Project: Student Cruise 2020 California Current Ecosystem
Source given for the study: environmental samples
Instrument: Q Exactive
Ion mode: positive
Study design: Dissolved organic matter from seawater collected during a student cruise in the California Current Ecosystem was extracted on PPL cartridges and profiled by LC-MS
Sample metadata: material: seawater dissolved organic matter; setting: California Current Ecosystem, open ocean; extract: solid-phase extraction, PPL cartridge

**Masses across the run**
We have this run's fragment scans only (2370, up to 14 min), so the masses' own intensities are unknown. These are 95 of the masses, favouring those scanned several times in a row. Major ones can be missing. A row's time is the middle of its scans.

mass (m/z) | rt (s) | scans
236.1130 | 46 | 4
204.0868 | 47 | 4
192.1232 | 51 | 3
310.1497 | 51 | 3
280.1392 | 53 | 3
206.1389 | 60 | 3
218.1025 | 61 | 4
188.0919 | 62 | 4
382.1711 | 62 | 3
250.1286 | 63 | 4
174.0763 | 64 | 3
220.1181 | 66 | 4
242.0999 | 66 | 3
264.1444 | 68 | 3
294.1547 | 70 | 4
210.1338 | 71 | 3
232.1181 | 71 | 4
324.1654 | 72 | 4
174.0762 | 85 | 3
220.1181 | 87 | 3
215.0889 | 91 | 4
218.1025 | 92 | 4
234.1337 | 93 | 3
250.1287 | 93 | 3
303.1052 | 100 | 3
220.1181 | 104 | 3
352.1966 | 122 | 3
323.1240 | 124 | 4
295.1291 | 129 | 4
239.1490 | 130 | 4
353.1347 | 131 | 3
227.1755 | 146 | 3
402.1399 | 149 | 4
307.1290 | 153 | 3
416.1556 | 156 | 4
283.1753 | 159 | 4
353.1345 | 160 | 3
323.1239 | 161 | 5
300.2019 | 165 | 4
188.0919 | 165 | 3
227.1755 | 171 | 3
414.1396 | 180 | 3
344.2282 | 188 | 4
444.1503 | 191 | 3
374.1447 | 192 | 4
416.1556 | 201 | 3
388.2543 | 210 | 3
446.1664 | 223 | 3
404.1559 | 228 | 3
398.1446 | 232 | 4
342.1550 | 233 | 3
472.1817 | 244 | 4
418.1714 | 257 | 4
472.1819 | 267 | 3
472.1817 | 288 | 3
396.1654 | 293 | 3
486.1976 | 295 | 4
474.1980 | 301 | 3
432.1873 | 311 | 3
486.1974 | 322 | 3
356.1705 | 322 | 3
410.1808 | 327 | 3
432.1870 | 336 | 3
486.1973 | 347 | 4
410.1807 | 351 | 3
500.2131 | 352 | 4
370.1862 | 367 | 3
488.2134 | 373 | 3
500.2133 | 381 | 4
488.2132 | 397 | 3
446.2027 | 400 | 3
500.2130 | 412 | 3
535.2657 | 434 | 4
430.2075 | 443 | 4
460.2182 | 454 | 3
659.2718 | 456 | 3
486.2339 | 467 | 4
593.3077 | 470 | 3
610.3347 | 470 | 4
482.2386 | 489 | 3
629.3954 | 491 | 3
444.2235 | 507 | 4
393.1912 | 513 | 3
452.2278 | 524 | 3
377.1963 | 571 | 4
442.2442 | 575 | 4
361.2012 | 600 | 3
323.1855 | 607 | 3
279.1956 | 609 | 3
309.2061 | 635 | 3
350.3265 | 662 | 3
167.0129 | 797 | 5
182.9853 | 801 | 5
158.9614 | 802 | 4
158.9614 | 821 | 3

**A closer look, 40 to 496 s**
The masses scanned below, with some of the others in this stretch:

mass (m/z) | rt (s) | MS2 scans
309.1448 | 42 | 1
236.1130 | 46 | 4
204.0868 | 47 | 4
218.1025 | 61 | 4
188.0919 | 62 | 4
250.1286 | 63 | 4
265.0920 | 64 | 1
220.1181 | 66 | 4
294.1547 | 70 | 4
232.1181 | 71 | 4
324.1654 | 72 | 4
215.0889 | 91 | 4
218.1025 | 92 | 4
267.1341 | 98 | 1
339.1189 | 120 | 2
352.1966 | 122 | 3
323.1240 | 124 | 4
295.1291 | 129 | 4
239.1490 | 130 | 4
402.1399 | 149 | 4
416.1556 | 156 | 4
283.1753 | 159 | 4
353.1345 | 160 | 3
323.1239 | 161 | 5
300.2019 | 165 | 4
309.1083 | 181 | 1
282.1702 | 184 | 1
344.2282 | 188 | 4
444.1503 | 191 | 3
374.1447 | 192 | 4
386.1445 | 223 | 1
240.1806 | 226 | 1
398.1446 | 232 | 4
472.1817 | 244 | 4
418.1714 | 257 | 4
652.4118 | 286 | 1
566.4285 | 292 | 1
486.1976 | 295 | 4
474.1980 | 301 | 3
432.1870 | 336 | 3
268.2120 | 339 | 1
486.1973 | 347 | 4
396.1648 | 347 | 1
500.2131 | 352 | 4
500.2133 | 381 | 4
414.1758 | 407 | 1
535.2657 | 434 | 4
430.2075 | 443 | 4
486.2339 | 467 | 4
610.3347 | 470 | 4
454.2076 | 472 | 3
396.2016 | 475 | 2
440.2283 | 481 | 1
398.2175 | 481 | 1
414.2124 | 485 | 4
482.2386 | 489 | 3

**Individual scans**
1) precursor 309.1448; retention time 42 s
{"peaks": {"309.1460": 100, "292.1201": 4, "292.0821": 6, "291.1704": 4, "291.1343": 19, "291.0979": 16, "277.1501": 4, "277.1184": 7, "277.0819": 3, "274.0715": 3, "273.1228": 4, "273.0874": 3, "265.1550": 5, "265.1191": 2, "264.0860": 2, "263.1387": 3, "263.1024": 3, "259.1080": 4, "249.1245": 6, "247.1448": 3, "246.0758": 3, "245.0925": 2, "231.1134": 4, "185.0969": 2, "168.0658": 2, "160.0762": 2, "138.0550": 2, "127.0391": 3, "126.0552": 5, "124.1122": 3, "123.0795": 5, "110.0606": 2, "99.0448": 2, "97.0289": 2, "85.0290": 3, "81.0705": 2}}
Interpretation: Ion formula probably C15H21N2O5+. (p = 0.89).
Annotated peaks:
  309.1460 C15H21N2O5+ precursor
  292.1201 C15H18NO5+ (loss of NH3)
  291.1343 C15H19N2O4+ (loss of H2O)
  277.1184 C14H17N2O4+ (loss of CH4O)
  265.1550 C14H21N2O3+ (loss of CO2)
  265.1191 C13H17N2O4+ (loss of C2H4O)
  259.1080 C14H15N2O3+
  249.1245 C13H17N2O3+ (loss of C2H4O2)
  247.1448 C14H19N2O2+ (loss of CH2O3)
  245.0925 C13H13N2O3+
  231.1134 C13H15N2O2+ (loss of C2H6O3)
  185.0969 C13H13O+
  168.0658 C8H10NO3+
  160.0762 C10H10NO+
  138.0550 C7H8NO2+
  127.0391 C6H7O3+
  126.0552 C6H8NO2+
  124.1122 C8H14N+
  110.0606 C6H8NO+
  99.0448 C5H7O2+
  97.0289 C5H5O2+
  85.0290 C4H5O2+
  81.0705 C6H9+

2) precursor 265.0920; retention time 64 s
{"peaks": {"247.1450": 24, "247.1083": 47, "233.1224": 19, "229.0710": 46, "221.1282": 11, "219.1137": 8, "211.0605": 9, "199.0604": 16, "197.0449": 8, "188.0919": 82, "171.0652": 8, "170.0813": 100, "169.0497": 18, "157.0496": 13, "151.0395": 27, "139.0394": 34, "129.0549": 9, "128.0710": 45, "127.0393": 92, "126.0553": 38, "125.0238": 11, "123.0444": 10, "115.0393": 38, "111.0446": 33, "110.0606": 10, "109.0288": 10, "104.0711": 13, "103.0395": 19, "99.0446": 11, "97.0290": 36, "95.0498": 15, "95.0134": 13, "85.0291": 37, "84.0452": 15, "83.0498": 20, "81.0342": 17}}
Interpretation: Composition C10H17O8+; not identified further. (p = 1.00).
Annotated peaks:
  229.0710 C10H13O6+ (loss of 2 H2O)
  211.0605 C10H11O5+ (loss of 3 H2O)
  199.0604 C9H11O5+
  197.0449 C9H9O5+
  171.0652 C8H11O4+ (loss of C2H6O4)
  169.0497 C8H9O4+
  157.0496 C7H9O4+
  151.0395 C8H7O3+
  139.0394 C7H7O3+
  129.0549 C6H9O3+
  127.0393 C6H7O3+
  125.0238 C6H5O3+
  123.0444 C7H7O2+
  115.0393 C5H7O3+
  111.0446 C6H7O2+
  109.0288 C6H5O2+
  103.0395 C4H7O3+
  99.0446 C5H7O2+
  97.0290 C5H5O2+
  95.0498 C6H7O+
  95.0134 C5H3O2+
  85.0291 C4H5O2+
  83.0498 C5H7O+
  81.0342 C5H5O+

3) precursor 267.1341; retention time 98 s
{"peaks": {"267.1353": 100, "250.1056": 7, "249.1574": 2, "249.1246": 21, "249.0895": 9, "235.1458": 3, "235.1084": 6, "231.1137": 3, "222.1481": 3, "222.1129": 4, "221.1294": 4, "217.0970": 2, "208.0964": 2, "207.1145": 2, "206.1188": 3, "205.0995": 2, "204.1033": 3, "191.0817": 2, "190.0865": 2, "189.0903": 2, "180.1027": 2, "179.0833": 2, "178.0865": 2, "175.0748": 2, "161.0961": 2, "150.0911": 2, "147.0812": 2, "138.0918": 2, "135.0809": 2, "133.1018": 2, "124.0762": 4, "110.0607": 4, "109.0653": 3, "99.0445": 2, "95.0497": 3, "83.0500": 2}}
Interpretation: C13H19N2O4+; most likely C13H18N2O4 as [M+H]+. No structure assigned. (p = 0.72).
Annotated peaks:
  267.1353 C13H19N2O4+ precursor
  249.1246 C13H17N2O3+ (loss of H2O)
  235.1084 C12H15N2O3+ (loss of CH4O)
  231.1137 C13H15N2O2+ (loss of 2 H2O)
  222.1129 C12H16NO3+ (loss of CH3NO)
  221.1294 C12H17N2O2+ (loss of CH2O2)
  217.0970 C12H13N2O2+
  207.1145 C11H15N2O2+ (loss of C2H4O2)
  206.1188 C12H16NO2+ (loss of CH3NO2)
  204.1033 C12H14NO2+ (loss of CH5NO2)
  191.0817 C10H11N2O2+ (loss of C3H8O2)
  190.0865 C11H12NO2+ (loss of C2H7NO2)
  180.1027 C10H14NO2+ (loss of C3H5NO2)
  178.0865 C10H12NO2+ (loss of C3H7NO2)
  161.0961 C11H13O+
  150.0911 C9H12NO+
  147.0812 C10H11O+
  138.0918 C8H12NO+
  135.0809 C9H11O+
  133.1018 C10H13+
  124.0762 C7H10NO+
  110.0607 C6H8NO+
  109.0653 C7H9O+
  99.0445 C5H7O2+
  95.0497 C6H7O+
  83.0500 C5H7O+

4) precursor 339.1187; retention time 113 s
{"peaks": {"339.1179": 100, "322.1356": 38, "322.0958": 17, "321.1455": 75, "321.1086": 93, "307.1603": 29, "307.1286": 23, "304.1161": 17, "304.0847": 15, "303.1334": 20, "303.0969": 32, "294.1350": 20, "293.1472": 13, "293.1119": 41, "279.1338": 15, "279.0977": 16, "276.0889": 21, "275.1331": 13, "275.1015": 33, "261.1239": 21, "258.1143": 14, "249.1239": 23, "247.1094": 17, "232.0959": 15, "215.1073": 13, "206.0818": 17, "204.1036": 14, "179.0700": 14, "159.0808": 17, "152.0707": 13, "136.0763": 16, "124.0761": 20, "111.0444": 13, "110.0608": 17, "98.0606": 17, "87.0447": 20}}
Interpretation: Ion formula probably C15H19N2O7+. (p = 0.65).
Annotated peaks:
  339.1179 C15H19N2O7+ precursor
  321.1086 C15H17N2O6+ (loss of H2O)
  279.0977 C13H15N2O5+ (loss of C2H4O2)
  275.1015 C11H17NO7+•
  261.1239 C14H17N2O3+ (loss of CH2O4)
  249.1239 C13H17N2O3+ (loss of C2H2O4)
  247.1094 C13H15N2O3+ (loss of C2H4O4)
  215.1073 C14H15O2+
  206.0818 C11H12NO3+
  204.1036 C12H14NO2+
  179.0700 C10H11O3+
  159.0808 C11H11O+
  152.0707 C8H10NO2+
  136.0763 C8H10NO+
  124.0761 C7H10NO+
  111.0444 C6H7O2+
  110.0608 C6H8NO+
  98.0606 C5H8NO+
  87.0447 C4H7O2+

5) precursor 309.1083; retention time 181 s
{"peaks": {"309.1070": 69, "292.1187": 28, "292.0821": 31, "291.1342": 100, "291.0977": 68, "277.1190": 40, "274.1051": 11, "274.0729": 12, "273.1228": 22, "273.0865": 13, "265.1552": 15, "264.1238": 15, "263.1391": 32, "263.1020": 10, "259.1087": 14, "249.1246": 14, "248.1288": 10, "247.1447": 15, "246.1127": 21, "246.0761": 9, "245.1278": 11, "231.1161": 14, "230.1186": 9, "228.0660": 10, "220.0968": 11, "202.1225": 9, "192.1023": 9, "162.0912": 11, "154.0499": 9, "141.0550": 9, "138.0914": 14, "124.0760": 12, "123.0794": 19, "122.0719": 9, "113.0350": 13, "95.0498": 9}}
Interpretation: Ion formula probably C14H17N2O6+.

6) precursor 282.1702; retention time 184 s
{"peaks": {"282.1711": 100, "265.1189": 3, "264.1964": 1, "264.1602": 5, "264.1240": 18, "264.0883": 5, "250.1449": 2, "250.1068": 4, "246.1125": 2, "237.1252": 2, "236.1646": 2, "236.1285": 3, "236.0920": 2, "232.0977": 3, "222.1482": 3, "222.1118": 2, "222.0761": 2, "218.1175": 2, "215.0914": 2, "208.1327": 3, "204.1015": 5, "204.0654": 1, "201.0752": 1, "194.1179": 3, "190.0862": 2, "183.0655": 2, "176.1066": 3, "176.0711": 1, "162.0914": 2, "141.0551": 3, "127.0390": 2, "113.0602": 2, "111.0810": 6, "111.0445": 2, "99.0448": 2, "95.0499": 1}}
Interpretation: Ion formula probably C15H24NO4+.

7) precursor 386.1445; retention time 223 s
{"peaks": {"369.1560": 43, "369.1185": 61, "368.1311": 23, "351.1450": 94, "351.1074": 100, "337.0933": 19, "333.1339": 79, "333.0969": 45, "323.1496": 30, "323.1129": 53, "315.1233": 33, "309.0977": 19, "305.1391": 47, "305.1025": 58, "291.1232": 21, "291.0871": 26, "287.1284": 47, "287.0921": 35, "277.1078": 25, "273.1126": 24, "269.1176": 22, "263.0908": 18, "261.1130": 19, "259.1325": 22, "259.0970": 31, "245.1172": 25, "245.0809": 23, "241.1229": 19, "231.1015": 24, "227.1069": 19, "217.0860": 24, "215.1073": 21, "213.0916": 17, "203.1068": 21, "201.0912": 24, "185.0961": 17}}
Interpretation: C17H24NO9+; most likely C17H20O9 as [M+NH4]+. No structure assigned. (p = 0.93).
Annotated peaks:
  369.1185 C17H21O9+ (loss of NH3)
  337.0933 C16H17O8+
  323.1129 C16H19O7+ (loss of CH5NO2)
  309.0977 C15H17O7+ (loss of C2H7NO2)
  305.1025 C16H17O6+
  291.1232 C16H19O5+ (loss of CH5NO4)
  291.0871 C15H15O6+
  287.0921 C16H15O5+
  277.1078 C15H17O5+
  273.1126 C16H17O4+
  261.1130 C15H17O4+
  259.0970 C15H15O4+
  245.1172 C15H17O3+
  245.0809 C14H13O4+
  241.1229 C16H17O2+
  231.1015 C14H15O3+
  227.1069 C15H15O2+
  217.0860 C13H13O3+
  215.1073 C14H15O2+
  213.0916 C14H13O2+
  203.1068 C13H15O2+
  201.0912 C13H13O2+
  185.0961 C13H13O+

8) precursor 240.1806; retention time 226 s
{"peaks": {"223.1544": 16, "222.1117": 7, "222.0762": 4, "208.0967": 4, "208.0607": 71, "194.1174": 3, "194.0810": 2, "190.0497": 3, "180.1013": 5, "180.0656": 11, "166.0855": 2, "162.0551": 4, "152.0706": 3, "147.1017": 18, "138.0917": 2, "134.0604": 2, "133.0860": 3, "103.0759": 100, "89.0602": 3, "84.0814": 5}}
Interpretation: [M+NH4]+ of C10H22O5, probably Tetraglyme, COCCOCCOCCOCCOC. (p = 0.86). Class: Organooxygen compounds.
Candidates for C10H22O5 [M+NH4]+, with the chance of each:
  Tetraglyme, COCCOCCOCCOCCOC: 0.86
  other: 0.14
Annotated peaks:
  223.1544 C10H23O5+ (loss of NH3)
  147.1017 C7H15O3+
  103.0759 C5H11O2+

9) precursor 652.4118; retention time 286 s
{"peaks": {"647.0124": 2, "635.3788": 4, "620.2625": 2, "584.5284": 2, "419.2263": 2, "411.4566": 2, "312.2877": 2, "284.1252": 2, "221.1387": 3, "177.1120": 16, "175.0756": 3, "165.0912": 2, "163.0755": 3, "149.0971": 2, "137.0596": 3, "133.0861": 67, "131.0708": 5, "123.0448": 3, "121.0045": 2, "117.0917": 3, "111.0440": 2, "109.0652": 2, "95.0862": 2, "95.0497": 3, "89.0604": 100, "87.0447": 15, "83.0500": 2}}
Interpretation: [M+NH4]+ of C28H58O15, probably HO-PEG14-OH, OCCOCCOCCOCCOCCOCCOCCOCCOCCOCCOCCOCCOCCOCCO. (p = 0.84). Class: Organooxygen compounds.
Candidates for C28H58O15 [M+NH4]+, with the chance of each:
  HO-PEG14-OH, OCCOCCOCCOCCOCCOCCOCCOCCOCCOCCOCCOCCOCCOCCO: 0.84
  other: 0.16
Annotated peaks:
  177.1120 C8H17O4+
  133.0861 C6H13O3+
  131.0708 C6H11O3+
  89.0604 C4H9O2+
  87.0447 C4H7O2+

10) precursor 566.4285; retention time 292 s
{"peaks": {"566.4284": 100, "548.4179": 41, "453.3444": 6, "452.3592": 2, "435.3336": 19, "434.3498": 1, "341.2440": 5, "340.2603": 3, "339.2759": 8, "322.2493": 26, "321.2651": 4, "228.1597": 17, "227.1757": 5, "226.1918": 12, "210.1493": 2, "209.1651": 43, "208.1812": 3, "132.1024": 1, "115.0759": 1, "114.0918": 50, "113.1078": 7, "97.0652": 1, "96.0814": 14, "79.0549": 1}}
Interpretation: Tentatively O=C1CCCCCNC(=O)CCCCCNC(=O)CCCCCNC(=O)CCCCCNC(=O)CCCCCN1 (C30H55N5O5, [M+H]+). (p = 0.58).
Candidates for C30H55N5O5 [M+H]+, with the chance of each:
  O=C1CCCCCNC(=O)CCCCCNC(=O)CCCCCNC(=O)CCCCCNC(=O)CCCCCN1: 0.58
  other: 0.42
Annotated peaks:
  566.4284 C30H56N5O5+ precursor
  548.4179 C30H54N5O4+ (loss of H2O)
  453.3444 C24H45N4O4+
  435.3336 C24H43N4O3+
  341.2440 C18H33N2O4+
  340.2603 C18H34N3O3+
  339.2759 C18H35N4O2+
  322.2493 C18H32N3O2+
  228.1597 C12H22NO3+
  227.1757 C12H23N2O2+
  226.1918 C12H24N3O+
  209.1651 C12H21N2O+
  208.1812 C12H22N3+
  114.0918 C6H12NO+
  113.1078 C6H13N2+
  96.0814 C6H10N+

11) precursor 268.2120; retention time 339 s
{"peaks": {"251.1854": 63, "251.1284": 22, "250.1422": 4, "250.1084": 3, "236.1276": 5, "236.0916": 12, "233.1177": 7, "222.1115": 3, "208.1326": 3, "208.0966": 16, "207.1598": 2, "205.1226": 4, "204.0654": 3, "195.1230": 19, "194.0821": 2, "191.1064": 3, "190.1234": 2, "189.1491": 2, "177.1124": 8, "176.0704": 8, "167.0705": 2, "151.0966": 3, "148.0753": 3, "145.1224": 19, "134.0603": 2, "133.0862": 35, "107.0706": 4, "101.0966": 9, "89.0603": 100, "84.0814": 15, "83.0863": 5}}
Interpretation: [M+NH4]+ of C12H26O5, probably Tetraethyleneglycol monobutyl ether, CCCCOCCOCCOCCOCCO. (p = 0.88). Class: Organooxygen compounds.
Candidates for C12H26O5 [M+NH4]+, with the chance of each:
  Tetraethyleneglycol monobutyl ether, CCCCOCCOCCOCCOCCO: 0.88
  other: 0.12
Annotated peaks:
  251.1854 C12H27O5+ (loss of NH3)
  195.1230 C8H19O5+ (loss of C4H11N)
  145.1224 C8H17O2+
  133.0862 C6H13O3+
  101.0966 C6H13O+
  89.0603 C4H9O2+
  83.0863 C6H11+

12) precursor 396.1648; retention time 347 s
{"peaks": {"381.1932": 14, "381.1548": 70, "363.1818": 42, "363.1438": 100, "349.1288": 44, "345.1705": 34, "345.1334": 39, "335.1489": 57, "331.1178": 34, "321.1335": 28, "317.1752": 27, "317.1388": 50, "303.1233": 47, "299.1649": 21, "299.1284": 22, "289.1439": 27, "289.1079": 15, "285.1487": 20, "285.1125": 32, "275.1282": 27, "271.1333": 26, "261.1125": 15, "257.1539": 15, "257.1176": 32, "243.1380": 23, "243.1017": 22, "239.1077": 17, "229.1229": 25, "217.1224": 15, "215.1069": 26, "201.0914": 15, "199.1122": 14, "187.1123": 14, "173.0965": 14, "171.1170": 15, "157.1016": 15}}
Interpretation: Ion formula probably C19H26NO8+. (p = 0.75).
Annotated peaks:
  349.1288 C18H21O7+ (loss of CH5NO)
  331.1178 C18H19O6+
  321.1335 C17H21O6+ (loss of C2H5NO2)
  317.1388 C18H21O5+ (loss of CH5NO3)
  303.1233 C17H19O5+ (loss of C2H7NO3)
  299.1284 C18H19O4+
  289.1439 C17H21O4+
  289.1079 C16H17O5+
  285.1487 C18H21O3+
  285.1125 C17H17O4+
  275.1282 C16H19O4+
  271.1333 C17H19O3+
  261.1125 C15H17O4+
  257.1539 C17H21O2+
  257.1176 C16H17O3+
  243.1380 C16H19O2+
  243.1017 C15H15O3+
  239.1077 C16H15O2+
  229.1229 C15H17O2+
  217.1224 C14H17O2+
  215.1069 C14H15O2+
  201.0914 C13H13O2+
  199.1122 C14H15O+
  187.1123 C13H15O+
  173.0965 C12H13O+
  171.1170 C13H15+
  157.1016 C12H13+

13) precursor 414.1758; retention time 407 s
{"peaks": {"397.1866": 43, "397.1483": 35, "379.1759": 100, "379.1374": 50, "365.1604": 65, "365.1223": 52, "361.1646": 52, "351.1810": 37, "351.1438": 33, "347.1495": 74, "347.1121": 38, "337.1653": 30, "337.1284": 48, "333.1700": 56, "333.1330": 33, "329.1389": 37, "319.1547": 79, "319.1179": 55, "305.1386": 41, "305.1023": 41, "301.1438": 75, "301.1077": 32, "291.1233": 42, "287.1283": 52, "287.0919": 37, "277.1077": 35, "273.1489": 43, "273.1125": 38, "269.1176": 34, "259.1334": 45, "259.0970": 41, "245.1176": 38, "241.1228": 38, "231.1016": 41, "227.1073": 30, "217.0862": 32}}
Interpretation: C19H28NO9+; most likely C19H24O9 as [M+NH4]+. No structure assigned. (p = 0.98).
Annotated peaks:
  337.1653 C18H25O6+ (loss of CH3NO3)
  337.1284 C17H21O7+ (loss of C2H7NO2)
  319.1547 C18H23O5+ (loss of CH5NO4)
  319.1179 C17H19O6+
  305.1386 C17H21O5+
  305.1023 C16H17O6+
  301.1438 C18H21O4+
  301.1077 C17H17O5+
  291.1233 C16H19O5+
  287.1283 C17H19O4+
  287.0919 C16H15O5+
  277.1077 C15H17O5+
  273.1489 C17H21O3+
  273.1125 C16H17O4+
  269.1176 C17H17O3+
  259.1334 C16H19O3+
  245.1176 C15H17O3+
  241.1228 C16H17O2+
  231.1016 C14H15O3+
  227.1073 C15H15O2+
  217.0862 C13H13O3+

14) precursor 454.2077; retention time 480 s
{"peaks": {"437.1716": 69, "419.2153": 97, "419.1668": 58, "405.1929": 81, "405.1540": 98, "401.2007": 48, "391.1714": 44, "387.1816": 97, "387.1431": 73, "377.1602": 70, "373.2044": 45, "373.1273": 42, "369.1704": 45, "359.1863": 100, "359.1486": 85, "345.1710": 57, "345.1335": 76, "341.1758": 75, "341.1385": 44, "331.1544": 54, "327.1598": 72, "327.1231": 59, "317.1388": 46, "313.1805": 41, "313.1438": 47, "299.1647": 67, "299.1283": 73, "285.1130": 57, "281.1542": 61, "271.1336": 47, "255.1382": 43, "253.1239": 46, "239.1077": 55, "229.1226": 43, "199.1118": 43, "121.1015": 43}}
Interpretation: C22H32NO9+; most likely C22H28O9 as [M+NH4]+. No structure assigned. (p = 0.96).
Annotated peaks:
  377.1602 C20H25O7+ (loss of C2H7NO2)
  359.1863 C21H27O5+ (loss of CH5NO4)
  345.1710 C20H25O5+
  345.1335 C19H21O6+
  341.1758 C21H25O4+
  341.1385 C20H21O5+
  331.1544 C19H23O5+
  327.1598 C20H23O4+
  327.1231 C19H19O5+
  317.1388 C18H21O5+
  313.1805 C20H25O3+
  313.1438 C19H21O4+
  299.1647 C19H23O3+
  281.1542 C19H21O2+
  271.1336 C17H19O3+
  255.1382 C17H19O2+
  239.1077 C16H15O2+
  229.1226 C15H17O2+
  199.1118 C14H15O+
  121.1015 C9H13+

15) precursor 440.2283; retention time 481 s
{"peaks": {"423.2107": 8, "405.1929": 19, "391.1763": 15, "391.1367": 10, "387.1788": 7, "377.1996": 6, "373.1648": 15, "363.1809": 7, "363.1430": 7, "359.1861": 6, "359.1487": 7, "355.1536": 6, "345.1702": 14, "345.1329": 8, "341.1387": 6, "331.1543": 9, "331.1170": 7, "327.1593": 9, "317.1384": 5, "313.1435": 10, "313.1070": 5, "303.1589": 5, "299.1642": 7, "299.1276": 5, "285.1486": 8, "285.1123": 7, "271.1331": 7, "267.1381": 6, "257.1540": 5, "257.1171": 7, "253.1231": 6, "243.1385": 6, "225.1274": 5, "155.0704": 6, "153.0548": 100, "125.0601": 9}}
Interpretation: C22H34NO8+; most likely C22H30O8 as [M+NH4]+. No structure assigned. (p = 0.95).
Annotated peaks:
  405.1929 C22H29O7+ (loss of H2O + NH3)
  391.1763 C21H27O7+
  373.1648 C21H25O6+
  363.1809 C20H27O6+ (loss of C2H7NO2)
  359.1861 C21H27O5+
  345.1702 C20H25O5+
  341.1387 C20H21O5+
  331.1543 C19H23O5+
  327.1593 C20H23O4+
  257.1540 C17H21O2+
  243.1385 C16H19O2+
  225.1274 C16H17O+
  155.0704 C8H11O3+
  153.0548 C8H9O3+
  125.0601 C7H9O2+

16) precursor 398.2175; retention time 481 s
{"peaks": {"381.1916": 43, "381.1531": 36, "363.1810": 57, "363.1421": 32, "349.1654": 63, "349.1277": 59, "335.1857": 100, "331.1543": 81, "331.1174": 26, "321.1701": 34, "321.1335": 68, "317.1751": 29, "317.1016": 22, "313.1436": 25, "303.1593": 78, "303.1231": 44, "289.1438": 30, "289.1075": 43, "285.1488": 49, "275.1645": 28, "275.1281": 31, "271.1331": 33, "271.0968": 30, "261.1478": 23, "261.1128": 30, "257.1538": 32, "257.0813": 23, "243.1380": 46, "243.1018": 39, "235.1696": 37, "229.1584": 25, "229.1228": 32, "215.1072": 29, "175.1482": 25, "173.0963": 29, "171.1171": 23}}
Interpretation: C20H32NO7+; most likely C20H28O7 as [M+NH4]+. No structure assigned. (p = 0.99).
Annotated peaks:
  381.1916 C20H29O7+ (loss of NH3)
  363.1810 C20H27O6+ (loss of H2O + NH3)
  349.1654 C19H25O6+
  335.1857 C19H27O5+ (loss of CH5NO2)
  331.1543 C19H23O5+
  321.1701 C18H25O5+ (loss of C2H7NO2)
  321.1335 C17H21O6+
  317.1751 C19H25O4+
  313.1436 C19H21O4+
  303.1593 C18H23O4+
  303.1231 C17H19O5+
  289.1438 C17H21O4+
  285.1488 C18H21O3+
  275.1645 C17H23O3+
  271.1331 C17H19O3+
  257.1538 C17H21O2+
  235.1696 C15H23O2+
  215.1072 C14H15O2+
  175.1482 C13H19+
  173.0963 C12H13O+
  171.1171 C13H15+

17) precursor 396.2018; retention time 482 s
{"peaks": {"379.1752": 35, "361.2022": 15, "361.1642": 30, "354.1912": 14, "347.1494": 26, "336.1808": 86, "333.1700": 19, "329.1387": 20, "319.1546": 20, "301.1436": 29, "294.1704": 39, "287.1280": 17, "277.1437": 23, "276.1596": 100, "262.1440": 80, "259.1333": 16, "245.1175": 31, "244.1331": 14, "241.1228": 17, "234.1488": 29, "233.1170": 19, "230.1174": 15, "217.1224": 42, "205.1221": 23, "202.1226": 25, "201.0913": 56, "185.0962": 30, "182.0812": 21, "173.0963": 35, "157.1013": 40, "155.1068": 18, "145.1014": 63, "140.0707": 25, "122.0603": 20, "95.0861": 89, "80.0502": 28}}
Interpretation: Composition C20H30NO7+; not identified further. (p = 1.00). Class: Carboxylic acids and derivatives.
Annotated peaks:
  347.1494 C19H23O6+
  336.1808 C18H26NO5+ (loss of C2H4O2)
  333.1700 C19H25O5+ (loss of CH5NO2)
  329.1387 C19H21O5+
  319.1546 C18H23O5+ (loss of C2H7NO2)
  301.1436 C18H21O4+
  294.1704 C16H24NO4+
  287.1280 C17H19O4+
  277.1437 C16H21O4+
  276.1596 C16H22NO3+
  262.1440 C15H20NO3+
  259.1333 C16H19O3+
  245.1175 C15H17O3+
  234.1488 C14H20NO2+
  217.1224 C14H17O2+
  205.1221 C13H17O2+
  202.1226 C13H16NO+
  201.0913 C13H13O2+
  185.0962 C13H13O+
  182.0812 C9H12NO3+
  173.0963 C12H13O+
  157.1013 C12H13+
  155.1068 C9H15O2+
  145.1014 C11H13+
  140.0707 C7H10NO2+
  122.0603 C7H8NO+
  95.0861 C7H11+
  80.0502 C5H6N+

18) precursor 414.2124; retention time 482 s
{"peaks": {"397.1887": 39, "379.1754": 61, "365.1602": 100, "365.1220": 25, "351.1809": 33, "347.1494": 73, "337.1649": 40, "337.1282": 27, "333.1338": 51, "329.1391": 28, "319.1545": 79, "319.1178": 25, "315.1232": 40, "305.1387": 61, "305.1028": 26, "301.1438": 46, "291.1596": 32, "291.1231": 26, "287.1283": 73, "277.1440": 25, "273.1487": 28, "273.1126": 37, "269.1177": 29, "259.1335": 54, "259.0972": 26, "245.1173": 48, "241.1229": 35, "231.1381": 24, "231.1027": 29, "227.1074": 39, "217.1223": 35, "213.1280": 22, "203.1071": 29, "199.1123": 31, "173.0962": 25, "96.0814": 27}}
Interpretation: Composition C20H32NO8+; not identified further. (p = 1.00).
Annotated peaks:
  379.1754 C20H27O7+ (loss of H2O + NH3)
  365.1602 C19H25O7+
  351.1809 C19H27O6+ (loss of CH5NO2)
  347.1494 C19H23O6+
  337.1649 C18H25O6+ (loss of C2H7NO2)
  333.1338 C18H21O6+
  329.1391 C19H21O5+
  319.1545 C18H23O5+
  319.1178 C17H19O6+
  315.1232 C18H19O5+
  305.1387 C17H21O5+
  301.1438 C18H21O4+
  291.1596 C17H23O4+
  287.1283 C17H19O4+
  277.1440 C16H21O4+
  273.1487 C17H21O3+
  269.1177 C17H17O3+
  231.1381 C15H19O2+
  227.1074 C15H15O2+
  217.1223 C14H17O2+
  213.1280 C15H17O+
  203.1071 C13H15O2+
  199.1123 C14H15O+
  173.0962 C12H13O+

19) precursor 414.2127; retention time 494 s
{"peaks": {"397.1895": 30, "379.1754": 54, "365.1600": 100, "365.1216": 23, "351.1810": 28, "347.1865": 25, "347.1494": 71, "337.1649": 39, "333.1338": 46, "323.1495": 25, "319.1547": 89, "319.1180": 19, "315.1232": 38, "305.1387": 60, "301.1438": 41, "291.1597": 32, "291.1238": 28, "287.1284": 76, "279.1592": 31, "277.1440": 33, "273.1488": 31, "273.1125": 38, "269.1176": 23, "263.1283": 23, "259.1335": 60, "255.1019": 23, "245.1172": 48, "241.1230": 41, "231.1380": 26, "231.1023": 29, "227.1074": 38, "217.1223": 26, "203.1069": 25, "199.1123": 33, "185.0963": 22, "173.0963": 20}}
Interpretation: C20H32NO8+; most likely C20H28O8 as [M+NH4]+. No structure assigned. (p = 1.00).
Annotated peaks:
  379.1754 C20H27O7+ (loss of H2O + NH3)
  365.1600 C19H25O7+
  351.1810 C19H27O6+ (loss of CH5NO2)
  347.1494 C19H23O6+
  337.1649 C18H25O6+ (loss of C2H7NO2)
  333.1338 C18H21O6+
  323.1495 C17H23O6+ (loss of C3H9NO2)
  319.1547 C18H23O5+
  319.1180 C17H19O6+
  315.1232 C18H19O5+
  305.1387 C17H21O5+
  301.1438 C18H21O4+
  291.1597 C17H23O4+
  287.1284 C17H19O4+
  279.1592 C16H23O4+
  277.1440 C16H21O4+
  273.1488 C17H21O3+
  269.1176 C17H17O3+
  263.1283 C15H19O4+
  231.1380 C15H19O2+
  227.1074 C15H15O2+
  217.1223 C14H17O2+
  203.1069 C13H15O2+
  199.1123 C14H15O+
  185.0963 C13H13O+
  173.0963 C12H13O+

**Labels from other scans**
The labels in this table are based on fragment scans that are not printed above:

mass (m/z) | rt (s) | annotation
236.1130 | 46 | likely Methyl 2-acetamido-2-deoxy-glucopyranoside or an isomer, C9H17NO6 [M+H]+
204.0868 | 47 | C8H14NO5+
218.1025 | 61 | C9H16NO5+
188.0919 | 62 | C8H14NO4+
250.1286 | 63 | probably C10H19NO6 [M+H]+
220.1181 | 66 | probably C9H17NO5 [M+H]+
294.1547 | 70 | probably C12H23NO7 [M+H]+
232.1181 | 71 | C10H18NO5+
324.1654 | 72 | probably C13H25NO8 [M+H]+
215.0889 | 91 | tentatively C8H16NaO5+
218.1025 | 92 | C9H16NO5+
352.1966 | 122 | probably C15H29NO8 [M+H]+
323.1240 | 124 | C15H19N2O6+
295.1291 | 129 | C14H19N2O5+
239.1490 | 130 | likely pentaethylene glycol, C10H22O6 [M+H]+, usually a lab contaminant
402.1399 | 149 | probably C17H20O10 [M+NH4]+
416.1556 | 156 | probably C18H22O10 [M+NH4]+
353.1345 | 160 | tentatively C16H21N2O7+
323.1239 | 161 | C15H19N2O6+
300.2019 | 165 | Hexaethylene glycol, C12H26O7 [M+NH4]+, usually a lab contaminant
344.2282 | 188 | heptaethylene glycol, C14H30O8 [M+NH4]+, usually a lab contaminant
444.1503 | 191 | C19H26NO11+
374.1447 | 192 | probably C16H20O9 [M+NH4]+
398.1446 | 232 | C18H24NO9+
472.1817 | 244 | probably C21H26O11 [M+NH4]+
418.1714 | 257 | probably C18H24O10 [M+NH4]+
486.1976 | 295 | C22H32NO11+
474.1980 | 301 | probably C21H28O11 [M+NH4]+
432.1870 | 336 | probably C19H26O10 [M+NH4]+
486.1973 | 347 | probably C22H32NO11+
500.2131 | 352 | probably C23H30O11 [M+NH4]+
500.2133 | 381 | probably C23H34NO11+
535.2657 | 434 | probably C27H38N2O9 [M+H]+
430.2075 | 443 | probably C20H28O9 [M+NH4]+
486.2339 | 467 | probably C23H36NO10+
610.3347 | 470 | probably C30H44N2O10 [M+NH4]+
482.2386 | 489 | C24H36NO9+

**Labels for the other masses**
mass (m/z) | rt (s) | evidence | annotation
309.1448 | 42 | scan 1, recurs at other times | tentatively C15H21N2O5+ (perhaps background, or a peak's tail)
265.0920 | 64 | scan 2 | C10H17O8+
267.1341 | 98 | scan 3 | probably C13H18N2O4 [M+H]+
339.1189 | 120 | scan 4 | tentatively C15H19N2O7+
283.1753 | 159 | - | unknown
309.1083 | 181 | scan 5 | tentatively C14H17N2O6+
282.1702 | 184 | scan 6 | tentatively C15H24NO4+
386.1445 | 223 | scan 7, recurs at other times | probably C17H20O9 [M+NH4]+ (perhaps background, or a peak's tail)
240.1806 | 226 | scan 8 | likely Tetraglyme, C10H22O5 [M+NH4]+, usually a lab contaminant
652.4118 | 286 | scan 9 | likely HO-PEG14-OH, C28H58O15 [M+NH4]+, usually a lab contaminant
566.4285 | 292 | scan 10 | tentatively O=C1CCCCCNC(=O)CCCCCNC(=O)CCCCCNC(=O)CCCCCNC(=O)CCCCCN1, C30H55N5O5 [M+H]+, usually a lab contaminant
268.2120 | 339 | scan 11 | likely Tetraethyleneglycol monobutyl ether, C12H26O5 [M+NH4]+, usually a lab contaminant
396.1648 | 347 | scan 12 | tentatively C19H26NO8+
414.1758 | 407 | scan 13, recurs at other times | probably C19H24O9 [M+NH4]+ (perhaps background, or a peak's tail)
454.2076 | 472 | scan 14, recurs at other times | probably C22H28O9 [M+NH4]+ (perhaps background, or a peak's tail)
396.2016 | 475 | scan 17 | C20H30NO7+
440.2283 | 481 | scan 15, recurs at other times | probably C22H30O8 [M+NH4]+ (perhaps background, or a peak's tail)
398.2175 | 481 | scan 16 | probably C20H28O7 [M+NH4]+
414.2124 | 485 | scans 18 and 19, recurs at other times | probably C20H28O8 [M+NH4]+ (perhaps background, or a peak's tail)